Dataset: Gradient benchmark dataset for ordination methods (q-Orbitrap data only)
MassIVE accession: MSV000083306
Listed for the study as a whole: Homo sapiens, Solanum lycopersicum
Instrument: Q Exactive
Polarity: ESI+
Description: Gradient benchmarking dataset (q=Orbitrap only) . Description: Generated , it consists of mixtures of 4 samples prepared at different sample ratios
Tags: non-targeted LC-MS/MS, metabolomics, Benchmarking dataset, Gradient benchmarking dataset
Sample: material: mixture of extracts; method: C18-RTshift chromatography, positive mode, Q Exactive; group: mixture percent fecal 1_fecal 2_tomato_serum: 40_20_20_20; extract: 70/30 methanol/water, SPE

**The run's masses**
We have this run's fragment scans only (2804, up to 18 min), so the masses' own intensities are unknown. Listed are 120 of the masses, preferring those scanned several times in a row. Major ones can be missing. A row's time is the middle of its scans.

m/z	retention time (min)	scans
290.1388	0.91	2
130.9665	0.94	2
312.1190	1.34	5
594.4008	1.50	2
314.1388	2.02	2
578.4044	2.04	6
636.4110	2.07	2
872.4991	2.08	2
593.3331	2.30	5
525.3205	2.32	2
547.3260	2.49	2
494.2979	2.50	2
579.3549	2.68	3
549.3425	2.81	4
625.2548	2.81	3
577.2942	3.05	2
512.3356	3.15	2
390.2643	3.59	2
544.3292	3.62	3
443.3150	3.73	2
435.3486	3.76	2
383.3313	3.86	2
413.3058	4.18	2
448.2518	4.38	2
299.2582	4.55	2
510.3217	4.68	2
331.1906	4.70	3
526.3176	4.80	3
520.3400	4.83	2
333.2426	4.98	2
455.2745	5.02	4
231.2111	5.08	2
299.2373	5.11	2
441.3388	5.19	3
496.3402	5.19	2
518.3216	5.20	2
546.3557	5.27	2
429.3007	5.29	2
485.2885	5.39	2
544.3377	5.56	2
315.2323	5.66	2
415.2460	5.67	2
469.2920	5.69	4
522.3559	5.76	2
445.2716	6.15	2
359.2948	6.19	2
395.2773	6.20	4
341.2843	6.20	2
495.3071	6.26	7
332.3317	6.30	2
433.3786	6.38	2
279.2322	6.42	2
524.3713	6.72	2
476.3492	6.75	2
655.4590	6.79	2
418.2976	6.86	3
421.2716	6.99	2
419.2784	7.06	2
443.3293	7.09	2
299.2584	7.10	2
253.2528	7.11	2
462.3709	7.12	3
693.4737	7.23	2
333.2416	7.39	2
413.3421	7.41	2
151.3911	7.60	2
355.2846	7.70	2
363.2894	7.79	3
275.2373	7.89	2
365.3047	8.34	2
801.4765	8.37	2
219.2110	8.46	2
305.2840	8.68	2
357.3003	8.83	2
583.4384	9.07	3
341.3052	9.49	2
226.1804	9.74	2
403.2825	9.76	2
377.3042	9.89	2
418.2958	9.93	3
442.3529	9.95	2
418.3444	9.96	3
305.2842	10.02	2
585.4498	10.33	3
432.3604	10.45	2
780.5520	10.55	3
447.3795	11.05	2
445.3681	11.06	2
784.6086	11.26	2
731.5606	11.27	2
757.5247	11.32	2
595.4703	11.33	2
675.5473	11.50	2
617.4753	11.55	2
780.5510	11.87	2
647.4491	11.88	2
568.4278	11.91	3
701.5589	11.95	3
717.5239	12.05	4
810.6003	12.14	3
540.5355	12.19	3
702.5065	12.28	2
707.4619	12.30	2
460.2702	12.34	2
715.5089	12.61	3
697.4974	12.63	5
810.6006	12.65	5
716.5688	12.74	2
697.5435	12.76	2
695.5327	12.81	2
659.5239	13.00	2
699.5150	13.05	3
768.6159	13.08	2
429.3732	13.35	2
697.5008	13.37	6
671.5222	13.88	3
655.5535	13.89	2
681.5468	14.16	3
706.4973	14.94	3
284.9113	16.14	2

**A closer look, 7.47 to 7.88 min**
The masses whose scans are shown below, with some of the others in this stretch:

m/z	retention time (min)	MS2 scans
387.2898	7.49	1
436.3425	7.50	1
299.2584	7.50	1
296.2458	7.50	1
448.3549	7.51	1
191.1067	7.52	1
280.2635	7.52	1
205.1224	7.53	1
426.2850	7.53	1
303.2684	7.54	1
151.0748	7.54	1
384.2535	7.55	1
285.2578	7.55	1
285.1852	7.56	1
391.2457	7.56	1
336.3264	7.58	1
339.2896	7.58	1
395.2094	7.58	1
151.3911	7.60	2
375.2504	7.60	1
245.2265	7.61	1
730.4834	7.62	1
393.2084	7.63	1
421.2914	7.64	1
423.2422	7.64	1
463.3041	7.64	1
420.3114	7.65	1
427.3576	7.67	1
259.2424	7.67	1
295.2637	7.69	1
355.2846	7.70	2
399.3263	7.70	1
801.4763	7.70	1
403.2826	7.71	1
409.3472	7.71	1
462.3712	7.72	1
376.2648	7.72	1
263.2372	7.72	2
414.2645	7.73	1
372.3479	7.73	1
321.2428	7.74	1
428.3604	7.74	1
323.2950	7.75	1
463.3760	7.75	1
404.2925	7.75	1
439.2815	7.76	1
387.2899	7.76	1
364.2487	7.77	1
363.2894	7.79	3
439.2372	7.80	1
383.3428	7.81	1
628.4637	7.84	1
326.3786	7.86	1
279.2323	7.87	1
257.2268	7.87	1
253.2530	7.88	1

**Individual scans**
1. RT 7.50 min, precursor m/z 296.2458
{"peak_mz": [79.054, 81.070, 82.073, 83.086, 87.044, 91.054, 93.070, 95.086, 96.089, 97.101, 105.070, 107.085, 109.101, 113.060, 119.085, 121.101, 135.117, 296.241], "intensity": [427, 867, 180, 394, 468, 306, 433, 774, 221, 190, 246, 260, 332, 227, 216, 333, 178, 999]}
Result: By mass alone: 95.086 C7H11+, 93.070 C7H9+, 91.054 C7H7+, 87.044 C4H7O2+, 83.086 C6H11+, 81.070 C6H9+, 79.054 C6H7+.

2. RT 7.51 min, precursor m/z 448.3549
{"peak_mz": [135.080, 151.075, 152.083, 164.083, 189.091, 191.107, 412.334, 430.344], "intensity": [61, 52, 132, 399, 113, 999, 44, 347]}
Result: Losses from the precursor: H2O to 430.344. By mass alone: 151.075 C9H11O2+, 135.080 C9H11O+. Formula candidates: C24H51NO4P+ 0.42; C26H46N3O3+ 0.20.

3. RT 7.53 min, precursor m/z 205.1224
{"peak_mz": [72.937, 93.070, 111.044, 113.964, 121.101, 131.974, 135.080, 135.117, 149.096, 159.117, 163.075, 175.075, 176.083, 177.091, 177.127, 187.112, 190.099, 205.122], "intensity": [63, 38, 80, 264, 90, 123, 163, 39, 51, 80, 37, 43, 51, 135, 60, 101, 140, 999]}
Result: The ion is C13H17O2+.
Peak formulas, by exact mass: m/z 205.122 precursor; m/z 190.099 C12H14O2+•; m/z 187.112 C13H15O+ loss of H2O; m/z 177.127 C12H17O+ loss of CO; m/z 177.091 C11H13O2+ loss of C2H4; m/z 176.083 C11H12O2+•; m/z 175.075 C11H11O2+ loss of C2H6; m/z 163.075 C10H11O2+ loss of C3H6; m/z 159.117 C12H15+ loss of CH2O2; m/z 149.096 C10H13O+ loss of C3H4O; m/z 135.080 C9H11O+ loss of C4H6O; m/z 111.044 C6H7O2+ loss of C7H10; m/z 93.070 C7H9+
Ranked candidates for C13H16O2 [M+H]+: 2,5,7,8-tetramethyl-2H-chromen-6-ol, Cc1c(C)c2c(c(C)c1O)C=CC(C)O2 0.25; 2,2,5,8-tetramethylchromen-6-ol, Cc1cc(O)c(C)c2c1OC(C)(C)C=C2 0.06; something else 0.69

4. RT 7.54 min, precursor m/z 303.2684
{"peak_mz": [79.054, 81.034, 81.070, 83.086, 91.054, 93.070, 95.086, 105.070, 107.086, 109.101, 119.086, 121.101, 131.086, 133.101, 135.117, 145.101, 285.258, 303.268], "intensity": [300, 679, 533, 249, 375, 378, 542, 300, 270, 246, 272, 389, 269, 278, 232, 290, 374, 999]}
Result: The ion is C21H35O+.
Peak formulas, by exact mass: m/z 303.268 precursor; m/z 285.258 C21H33+ loss of H2O; m/z 145.101 C11H13+; m/z 131.086 C10H11+; m/z 119.086 C9H11+; m/z 109.101 C8H13+; m/z 107.086 C8H11+; m/z 105.070 C8H9+; m/z 95.086 C7H11+; m/z 93.070 C7H9+; m/z 91.054 C7H7+; m/z 83.086 C6H11+; m/z 81.070 C6H9+; m/z 81.034 C5H5O+; m/z 79.054 C6H7+

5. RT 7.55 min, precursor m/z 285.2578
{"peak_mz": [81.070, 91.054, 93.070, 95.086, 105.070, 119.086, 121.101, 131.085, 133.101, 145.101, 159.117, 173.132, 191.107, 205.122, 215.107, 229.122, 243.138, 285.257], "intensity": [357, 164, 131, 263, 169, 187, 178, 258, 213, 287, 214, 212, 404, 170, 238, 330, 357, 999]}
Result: The ion is C21H33+. Another ion of the same compound would help confirm this.
Peak formulas, by exact mass: m/z 285.257 precursor; m/z 173.132 C13H17+; m/z 159.117 C12H15+; m/z 145.101 C11H13+; m/z 131.085 C10H11+; m/z 119.086 C9H11+; m/z 105.070 C8H9+; m/z 95.086 C7H11+; m/z 93.070 C7H9+; m/z 91.054 C7H7+; m/z 81.070 C6H9+

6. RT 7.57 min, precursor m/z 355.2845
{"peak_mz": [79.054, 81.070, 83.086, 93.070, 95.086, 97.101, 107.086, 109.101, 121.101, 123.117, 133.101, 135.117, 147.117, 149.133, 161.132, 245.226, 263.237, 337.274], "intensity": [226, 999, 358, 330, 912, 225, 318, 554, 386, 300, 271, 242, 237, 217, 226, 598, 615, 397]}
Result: Ion C21H39O4+, likely [M+H]+ of C21H38O4; structure open.
Peak formulas, by exact mass: m/z 337.274 C21H37O3+ loss of H2O; m/z 263.237 C18H31O+ loss of C3H8O3; m/z 245.226 C18H29+; m/z 161.132 C12H17+; m/z 149.133 C11H17+; m/z 147.117 C11H15+; m/z 109.101 C8H13+; m/z 107.086 C8H11+; m/z 97.101 C7H13+; m/z 95.086 C7H11+; m/z 93.070 C7H9+; m/z 83.086 C6H11+; m/z 81.070 C6H9+; m/z 79.054 C6H7+

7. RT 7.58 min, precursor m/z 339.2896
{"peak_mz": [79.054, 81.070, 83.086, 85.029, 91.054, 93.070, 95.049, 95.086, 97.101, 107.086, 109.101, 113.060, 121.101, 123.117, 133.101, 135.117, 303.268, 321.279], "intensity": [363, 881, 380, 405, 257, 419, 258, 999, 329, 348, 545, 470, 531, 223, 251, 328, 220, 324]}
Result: The ion is C21H39O3+.
Peak formulas, by exact mass: m/z 321.279 C21H37O2+ loss of H2O; m/z 303.268 C21H35O+ loss of 2 H2O; m/z 113.060 C6H9O2+; m/z 109.101 C8H13+; m/z 107.086 C8H11+; m/z 97.101 C7H13+; m/z 95.086 C7H11+; m/z 95.049 C6H7O+; m/z 93.070 C7H9+; m/z 91.054 C7H7+; m/z 85.029 C4H5O2+; m/z 83.086 C6H11+; m/z 81.070 C6H9+; m/z 79.054 C6H7+

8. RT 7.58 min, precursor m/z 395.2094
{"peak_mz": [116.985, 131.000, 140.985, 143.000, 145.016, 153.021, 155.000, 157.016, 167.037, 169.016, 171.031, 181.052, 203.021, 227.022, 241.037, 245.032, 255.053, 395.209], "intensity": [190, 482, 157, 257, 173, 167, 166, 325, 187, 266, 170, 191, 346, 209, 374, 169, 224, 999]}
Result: Likely metal adduct ion.

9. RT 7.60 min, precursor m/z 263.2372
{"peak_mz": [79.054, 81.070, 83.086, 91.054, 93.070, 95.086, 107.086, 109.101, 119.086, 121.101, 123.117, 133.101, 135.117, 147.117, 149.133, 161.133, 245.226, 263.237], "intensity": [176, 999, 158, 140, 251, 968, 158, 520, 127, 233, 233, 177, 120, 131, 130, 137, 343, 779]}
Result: The ion is C18H31O+. Class: Fatty Acyls.
Peak formulas, by exact mass: m/z 263.237 precursor; m/z 245.226 C18H29+ loss of H2O; m/z 161.133 C12H17+; m/z 149.133 C11H17+; m/z 147.117 C11H15+; m/z 119.086 C9H11+; m/z 109.101 C8H13+; m/z 107.086 C8H11+; m/z 95.086 C7H11+; m/z 93.070 C7H9+; m/z 91.054 C7H7+; m/z 83.086 C6H11+; m/z 81.070 C6H9+; m/z 79.054 C6H7+

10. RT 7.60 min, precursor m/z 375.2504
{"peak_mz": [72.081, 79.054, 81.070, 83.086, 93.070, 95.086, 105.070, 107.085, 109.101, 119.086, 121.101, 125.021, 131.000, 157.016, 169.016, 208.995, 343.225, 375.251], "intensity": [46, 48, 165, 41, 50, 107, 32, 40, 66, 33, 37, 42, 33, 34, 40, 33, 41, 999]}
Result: Losses from the precursor: CH4O to 343.225. By mass alone: 119.086 C9H11+, 109.101 C8H13+, 107.085 C8H11+, 105.070 C8H9+, 95.086 C7H11+, 93.070 C7H9+, 83.086 C6H11+, 81.070 C6H9+, 79.054 C6H7+, 72.081 C4H10N+.

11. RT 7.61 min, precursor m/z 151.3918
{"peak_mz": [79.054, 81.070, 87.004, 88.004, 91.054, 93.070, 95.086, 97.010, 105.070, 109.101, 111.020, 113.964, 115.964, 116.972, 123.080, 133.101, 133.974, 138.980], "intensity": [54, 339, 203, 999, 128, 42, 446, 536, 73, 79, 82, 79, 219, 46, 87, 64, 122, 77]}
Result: Not annotated.

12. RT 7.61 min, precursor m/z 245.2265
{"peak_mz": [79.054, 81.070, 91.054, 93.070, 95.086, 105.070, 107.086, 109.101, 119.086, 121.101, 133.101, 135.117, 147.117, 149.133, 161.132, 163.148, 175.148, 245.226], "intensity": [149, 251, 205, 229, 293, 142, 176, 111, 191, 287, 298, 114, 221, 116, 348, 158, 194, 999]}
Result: The ion is C18H29+.
Peak formulas, by exact mass: m/z 245.226 precursor; m/z 175.148 C13H19+ loss of C5H10; m/z 163.148 C12H19+ loss of C6H10; m/z 161.132 C12H17+ loss of C6H12; m/z 149.133 C11H17+ loss of C7H12; m/z 147.117 C11H15+ loss of C7H14; m/z 119.086 C9H11+; m/z 109.101 C8H13+; m/z 107.086 C8H11+; m/z 105.070 C8H9+; m/z 95.086 C7H11+; m/z 93.070 C7H9+; m/z 91.054 C7H7+; m/z 81.070 C6H9+; m/z 79.054 C6H7+

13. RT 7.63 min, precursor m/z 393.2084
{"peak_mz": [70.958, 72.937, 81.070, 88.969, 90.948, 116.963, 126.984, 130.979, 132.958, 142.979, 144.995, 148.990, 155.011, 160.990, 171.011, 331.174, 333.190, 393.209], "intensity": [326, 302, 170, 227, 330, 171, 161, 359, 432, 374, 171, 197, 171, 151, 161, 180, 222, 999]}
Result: By mass alone: 81.070 C6H9+.

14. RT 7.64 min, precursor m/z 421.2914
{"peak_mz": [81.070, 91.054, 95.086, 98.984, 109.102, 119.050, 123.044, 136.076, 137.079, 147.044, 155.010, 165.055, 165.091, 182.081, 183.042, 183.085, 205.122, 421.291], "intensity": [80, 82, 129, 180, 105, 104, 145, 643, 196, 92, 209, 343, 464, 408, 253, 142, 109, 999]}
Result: By mass alone: 165.091 C10H13O2+, 136.076 C8H10NO+, 123.044 C7H7O2+, 109.102 C8H13+, 95.086 C7H11+, 91.054 C7H7+, 81.070 C6H9+. Formula candidates: C20H41N2O7+ 0.15.

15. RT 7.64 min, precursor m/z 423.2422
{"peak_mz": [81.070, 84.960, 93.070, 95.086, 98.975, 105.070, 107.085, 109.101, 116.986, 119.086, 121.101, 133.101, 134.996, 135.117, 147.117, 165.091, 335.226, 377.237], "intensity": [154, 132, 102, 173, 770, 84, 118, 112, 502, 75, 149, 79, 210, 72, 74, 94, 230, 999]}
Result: Losses from the precursor: CH2O2 to 377.237. By mass alone: 165.091 C10H13O2+, 147.117 C11H15+, 119.086 C9H11+, 109.101 C8H13+, 107.085 C8H11+, 105.070 C8H9+, 95.086 C7H11+, 93.070 C7H9+, 81.070 C6H9+.

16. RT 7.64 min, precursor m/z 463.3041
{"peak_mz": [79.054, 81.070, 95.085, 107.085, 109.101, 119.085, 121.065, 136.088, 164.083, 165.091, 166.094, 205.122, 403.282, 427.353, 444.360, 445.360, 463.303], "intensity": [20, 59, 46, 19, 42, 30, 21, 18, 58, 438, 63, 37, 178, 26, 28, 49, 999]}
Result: Best ion formula, uncertain: C25H44NaO6+. Another ion of the same compound would help confirm this.
Peak formulas, by exact mass: m/z 463.303 precursor; m/z 403.282 C23H40NaO4+ loss of C2H4O2; m/z 205.122 C13H17O2+; m/z 165.091 C10H13O2+; m/z 164.083 C10H12O2+•; m/z 121.065 C8H9O+; m/z 119.085 C9H11+; m/z 109.101 C8H13+; m/z 107.085 C8H11+; m/z 95.085 C7H11+; m/z 81.070 C6H9+; m/z 79.054 C6H7+

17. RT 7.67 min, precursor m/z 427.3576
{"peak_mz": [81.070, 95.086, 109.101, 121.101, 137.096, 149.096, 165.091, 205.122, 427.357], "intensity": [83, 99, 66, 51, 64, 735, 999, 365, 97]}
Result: The ion is C29H47O2+. Class: Prenol lipids.
Peak formulas, by exact mass: m/z 427.357 precursor; m/z 205.122 C13H17O2+; m/z 165.091 C10H13O2+; m/z 149.096 C10H13O+; m/z 137.096 C9H13O+; m/z 109.101 C8H13+; m/z 95.086 C7H11+; m/z 81.070 C6H9+

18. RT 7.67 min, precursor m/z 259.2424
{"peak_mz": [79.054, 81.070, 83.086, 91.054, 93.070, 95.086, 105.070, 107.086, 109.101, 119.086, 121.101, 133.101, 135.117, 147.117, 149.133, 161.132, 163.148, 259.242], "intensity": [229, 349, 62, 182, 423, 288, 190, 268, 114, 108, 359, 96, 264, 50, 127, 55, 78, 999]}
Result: The ion is C19H31+.
Peak formulas, by exact mass: m/z 259.242 precursor; m/z 163.148 C12H19+ loss of C7H12; m/z 161.132 C12H17+ loss of C7H14; m/z 149.133 C11H17+; m/z 147.117 C11H15+; m/z 119.086 C9H11+; m/z 109.101 C8H13+; m/z 107.086 C8H11+; m/z 105.070 C8H9+; m/z 95.086 C7H11+; m/z 93.070 C7H9+; m/z 91.054 C7H7+; m/z 83.086 C6H11+; m/z 81.070 C6H9+; m/z 79.054 C6H7+

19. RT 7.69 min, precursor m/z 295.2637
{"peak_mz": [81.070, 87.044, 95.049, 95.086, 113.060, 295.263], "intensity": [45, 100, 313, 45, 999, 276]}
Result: The ion is C19H35O2+.
Peak formulas, by exact mass: m/z 295.263 precursor; m/z 113.060 C6H9O2+; m/z 95.086 C7H11+; m/z 95.049 C6H7O+; m/z 87.044 C4H7O2+; m/z 81.070 C6H9+

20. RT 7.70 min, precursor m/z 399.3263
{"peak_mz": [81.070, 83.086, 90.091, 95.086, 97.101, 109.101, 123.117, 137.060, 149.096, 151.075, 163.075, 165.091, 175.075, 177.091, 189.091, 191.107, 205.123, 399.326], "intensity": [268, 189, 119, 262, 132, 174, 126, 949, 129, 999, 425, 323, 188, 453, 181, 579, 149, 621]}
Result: The ion is C27H43O2+. Class: Prenol lipids.
Peak formulas, by exact mass: m/z 399.326 precursor; m/z 205.123 C13H17O2+; m/z 191.107 C12H15O2+; m/z 189.091 C12H13O2+; m/z 177.091 C11H13O2+; m/z 175.075 C11H11O2+; m/z 165.091 C10H13O2+; m/z 163.075 C10H11O2+; m/z 151.075 C9H11O2+; m/z 149.096 C10H13O+; m/z 137.060 C8H9O2+; m/z 109.101 C8H13+; m/z 97.101 C7H13+; m/z 95.086 C7H11+; m/z 83.086 C6H11+; m/z 81.070 C6H9+

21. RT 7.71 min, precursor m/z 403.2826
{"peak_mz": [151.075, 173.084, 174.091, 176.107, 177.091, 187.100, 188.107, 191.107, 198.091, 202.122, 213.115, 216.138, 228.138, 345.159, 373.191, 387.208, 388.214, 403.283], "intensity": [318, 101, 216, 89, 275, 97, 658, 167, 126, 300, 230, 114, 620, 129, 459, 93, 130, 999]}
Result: The ion is C23H40NaO4+. Another ion of the same compound would help confirm this. Much of the strong signal is not assigned to this ion.

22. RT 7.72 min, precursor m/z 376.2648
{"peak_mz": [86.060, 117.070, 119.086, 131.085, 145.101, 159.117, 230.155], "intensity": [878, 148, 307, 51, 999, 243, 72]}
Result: Best ion formula, uncertain: C26H34NO+.
Peak formulas, by exact mass: m/z 230.155 C15H20NO+; m/z 159.117 C12H15+; m/z 145.101 C11H13+; m/z 131.085 C10H11+; m/z 119.086 C9H11+; m/z 117.070 C9H9+; m/z 86.060 C4H8NO+

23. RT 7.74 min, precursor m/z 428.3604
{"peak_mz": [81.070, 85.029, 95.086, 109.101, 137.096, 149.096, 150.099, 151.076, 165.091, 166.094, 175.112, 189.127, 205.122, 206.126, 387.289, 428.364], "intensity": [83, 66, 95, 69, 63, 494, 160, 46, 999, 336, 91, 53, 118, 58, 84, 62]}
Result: Ion C29H47O2+, likely [M+H]+ of C29H46O2; structure open. Class: Prenol lipids. The selected precursor is its M+1 isotope peak.

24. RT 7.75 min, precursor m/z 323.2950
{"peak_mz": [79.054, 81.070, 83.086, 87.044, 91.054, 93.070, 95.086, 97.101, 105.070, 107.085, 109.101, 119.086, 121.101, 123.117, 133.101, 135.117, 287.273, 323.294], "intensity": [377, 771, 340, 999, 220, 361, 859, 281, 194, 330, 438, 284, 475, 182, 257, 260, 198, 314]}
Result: The ion is C21H39O2+.
Peak formulas, by exact mass: m/z 323.294 precursor; m/z 287.273 C21H35+ loss of 2 H2O; m/z 119.086 C9H11+; m/z 109.101 C8H13+; m/z 107.085 C8H11+; m/z 105.070 C8H9+; m/z 97.101 C7H13+; m/z 95.086 C7H11+; m/z 93.070 C7H9+; m/z 91.054 C7H7+; m/z 87.044 C4H7O2+; m/z 83.086 C6H11+; m/z 81.070 C6H9+; m/z 79.054 C6H7+

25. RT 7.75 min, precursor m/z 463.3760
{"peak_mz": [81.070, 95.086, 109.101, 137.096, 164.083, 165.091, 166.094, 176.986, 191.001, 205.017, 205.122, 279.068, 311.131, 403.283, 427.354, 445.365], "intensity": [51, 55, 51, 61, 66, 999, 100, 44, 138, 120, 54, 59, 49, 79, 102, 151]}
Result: Losses from the precursor: H2O to 445.365, 2 H2O to 427.354. By mass alone: 165.091 C10H13O2+, 137.096 C9H13O+, 109.101 C8H13+, 95.086 C7H11+, 81.070 C6H9+. Formula candidates: C27H52NaO4+ 0.14.

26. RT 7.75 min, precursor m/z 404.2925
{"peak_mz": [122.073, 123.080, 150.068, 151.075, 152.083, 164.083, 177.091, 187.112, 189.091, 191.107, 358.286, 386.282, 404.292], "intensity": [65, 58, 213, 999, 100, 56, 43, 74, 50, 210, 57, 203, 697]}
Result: Losses from the precursor: H2O to 386.282. Formula candidates: C23H38N3O3+ 0.63; C22H43ClNO3+ 0.21. If right, neutral C23H37N3O3, [M+H]+. Under C23H38N3O3+: assigned product ions: 386.282 C23H36N3O2+, 358.286 C22H36N3O+, 191.107 C12H15O2+, 189.091 C12H13O2+, 187.112 C13H15O+, 177.091 C11H13O2+, 151.075 C9H11O2+, 123.080 C8H11O+.

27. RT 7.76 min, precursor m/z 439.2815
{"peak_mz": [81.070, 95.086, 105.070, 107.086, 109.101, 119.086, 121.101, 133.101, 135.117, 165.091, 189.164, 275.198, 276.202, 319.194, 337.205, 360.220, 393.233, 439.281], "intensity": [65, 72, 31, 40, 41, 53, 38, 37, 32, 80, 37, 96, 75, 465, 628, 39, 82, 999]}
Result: By mass alone: 165.091 C10H13O2+, 119.086 C9H11+, 109.101 C8H13+, 107.086 C8H11+, 95.086 C7H11+, 81.070 C6H9+.

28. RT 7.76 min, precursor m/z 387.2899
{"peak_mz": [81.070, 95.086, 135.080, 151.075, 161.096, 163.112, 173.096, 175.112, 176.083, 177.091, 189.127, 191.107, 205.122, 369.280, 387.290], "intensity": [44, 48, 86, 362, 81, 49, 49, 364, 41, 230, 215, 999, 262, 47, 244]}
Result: Best ion formula, uncertain: C25H39O3+.
Peak formulas, by exact mass: m/z 387.290 precursor; m/z 369.280 C25H37O2+ loss of H2O; m/z 205.122 C13H17O2+; m/z 191.107 C12H15O2+; m/z 189.127 C13H17O+; m/z 177.091 C11H13O2+; m/z 175.112 C12H15O+; m/z 173.096 C12H13O+; m/z 163.112 C11H15O+; m/z 161.096 C11H13O+; m/z 151.075 C9H11O2+; m/z 135.080 C9H11O+; m/z 95.086 C7H11+; m/z 81.070 C6H9+

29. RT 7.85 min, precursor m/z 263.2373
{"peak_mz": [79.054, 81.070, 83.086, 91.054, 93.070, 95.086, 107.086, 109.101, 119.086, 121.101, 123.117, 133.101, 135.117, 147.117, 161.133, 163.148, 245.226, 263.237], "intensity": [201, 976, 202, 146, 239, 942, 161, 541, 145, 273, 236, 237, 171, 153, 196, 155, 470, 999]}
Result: The ion is C18H31O+. Class: Fatty Acyls.
Peak formulas, by exact mass: m/z 263.237 precursor; m/z 245.226 C18H29+ loss of H2O; m/z 163.148 C12H19+; m/z 161.133 C12H17+; m/z 147.117 C11H15+; m/z 119.086 C9H11+; m/z 109.101 C8H13+; m/z 107.086 C8H11+; m/z 95.086 C7H11+; m/z 93.070 C7H9+; m/z 91.054 C7H7+; m/z 83.086 C6H11+; m/z 81.070 C6H9+; m/z 79.054 C6H7+

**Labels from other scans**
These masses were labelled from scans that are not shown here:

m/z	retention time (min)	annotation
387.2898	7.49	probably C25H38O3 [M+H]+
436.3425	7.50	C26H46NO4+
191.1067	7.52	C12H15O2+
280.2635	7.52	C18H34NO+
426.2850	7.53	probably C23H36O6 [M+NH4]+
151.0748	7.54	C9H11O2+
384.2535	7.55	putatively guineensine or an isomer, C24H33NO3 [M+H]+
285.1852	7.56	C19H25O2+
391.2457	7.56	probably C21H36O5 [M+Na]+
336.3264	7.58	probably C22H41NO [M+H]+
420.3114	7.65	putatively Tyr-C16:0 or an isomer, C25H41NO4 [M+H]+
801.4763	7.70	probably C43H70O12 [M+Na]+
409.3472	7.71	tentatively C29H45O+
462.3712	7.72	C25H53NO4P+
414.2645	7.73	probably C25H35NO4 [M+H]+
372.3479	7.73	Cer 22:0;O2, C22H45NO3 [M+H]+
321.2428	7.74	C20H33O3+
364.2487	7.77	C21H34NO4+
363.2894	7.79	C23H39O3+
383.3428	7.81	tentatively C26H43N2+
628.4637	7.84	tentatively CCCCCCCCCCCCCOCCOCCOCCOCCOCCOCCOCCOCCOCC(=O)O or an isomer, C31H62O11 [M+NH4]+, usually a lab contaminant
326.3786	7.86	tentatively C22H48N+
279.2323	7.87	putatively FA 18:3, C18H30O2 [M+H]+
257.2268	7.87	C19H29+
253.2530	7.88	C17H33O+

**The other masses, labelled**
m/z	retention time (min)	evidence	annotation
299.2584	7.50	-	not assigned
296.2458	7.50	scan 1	not assigned
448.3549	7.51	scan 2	not assigned
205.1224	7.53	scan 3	C13H17O2+
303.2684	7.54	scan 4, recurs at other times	C21H35O+ (perhaps background, or a peak's tail)
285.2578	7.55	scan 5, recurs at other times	probably C21H33+ (perhaps background, or a peak's tail)
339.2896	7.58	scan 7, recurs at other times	C21H39O3+ (perhaps background, or a peak's tail)
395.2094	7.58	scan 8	probably a metal adduct ion
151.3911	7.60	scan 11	not assigned
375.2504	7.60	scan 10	not assigned
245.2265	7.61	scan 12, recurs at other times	C18H29+ (perhaps background, or a peak's tail)
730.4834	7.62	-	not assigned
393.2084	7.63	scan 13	not assigned
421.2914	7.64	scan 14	not assigned
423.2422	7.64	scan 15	not assigned
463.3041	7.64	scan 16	tentatively C25H44NaO6+
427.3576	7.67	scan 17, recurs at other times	C29H47O2+ (perhaps background, or a peak's tail)
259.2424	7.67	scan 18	C19H31+
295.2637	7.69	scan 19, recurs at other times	C19H35O2+ (perhaps background, or a peak's tail)
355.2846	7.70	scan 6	probably C21H38O4 [M+H]+
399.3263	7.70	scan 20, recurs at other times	C27H43O2+ (perhaps background, or a peak's tail)
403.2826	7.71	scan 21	probably C23H40NaO4+ (the spectrum may be mixed)
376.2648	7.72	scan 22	tentatively C26H34NO+
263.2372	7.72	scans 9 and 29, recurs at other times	C18H31O+ (perhaps background, or a peak's tail)
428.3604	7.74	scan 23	perhaps an isotope peak of C29H47O2+
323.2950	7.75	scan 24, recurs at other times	C21H39O2+ (perhaps background, or a peak's tail)
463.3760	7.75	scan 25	not assigned
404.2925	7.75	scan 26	not assigned
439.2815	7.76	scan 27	not assigned
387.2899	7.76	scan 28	tentatively C25H39O3+
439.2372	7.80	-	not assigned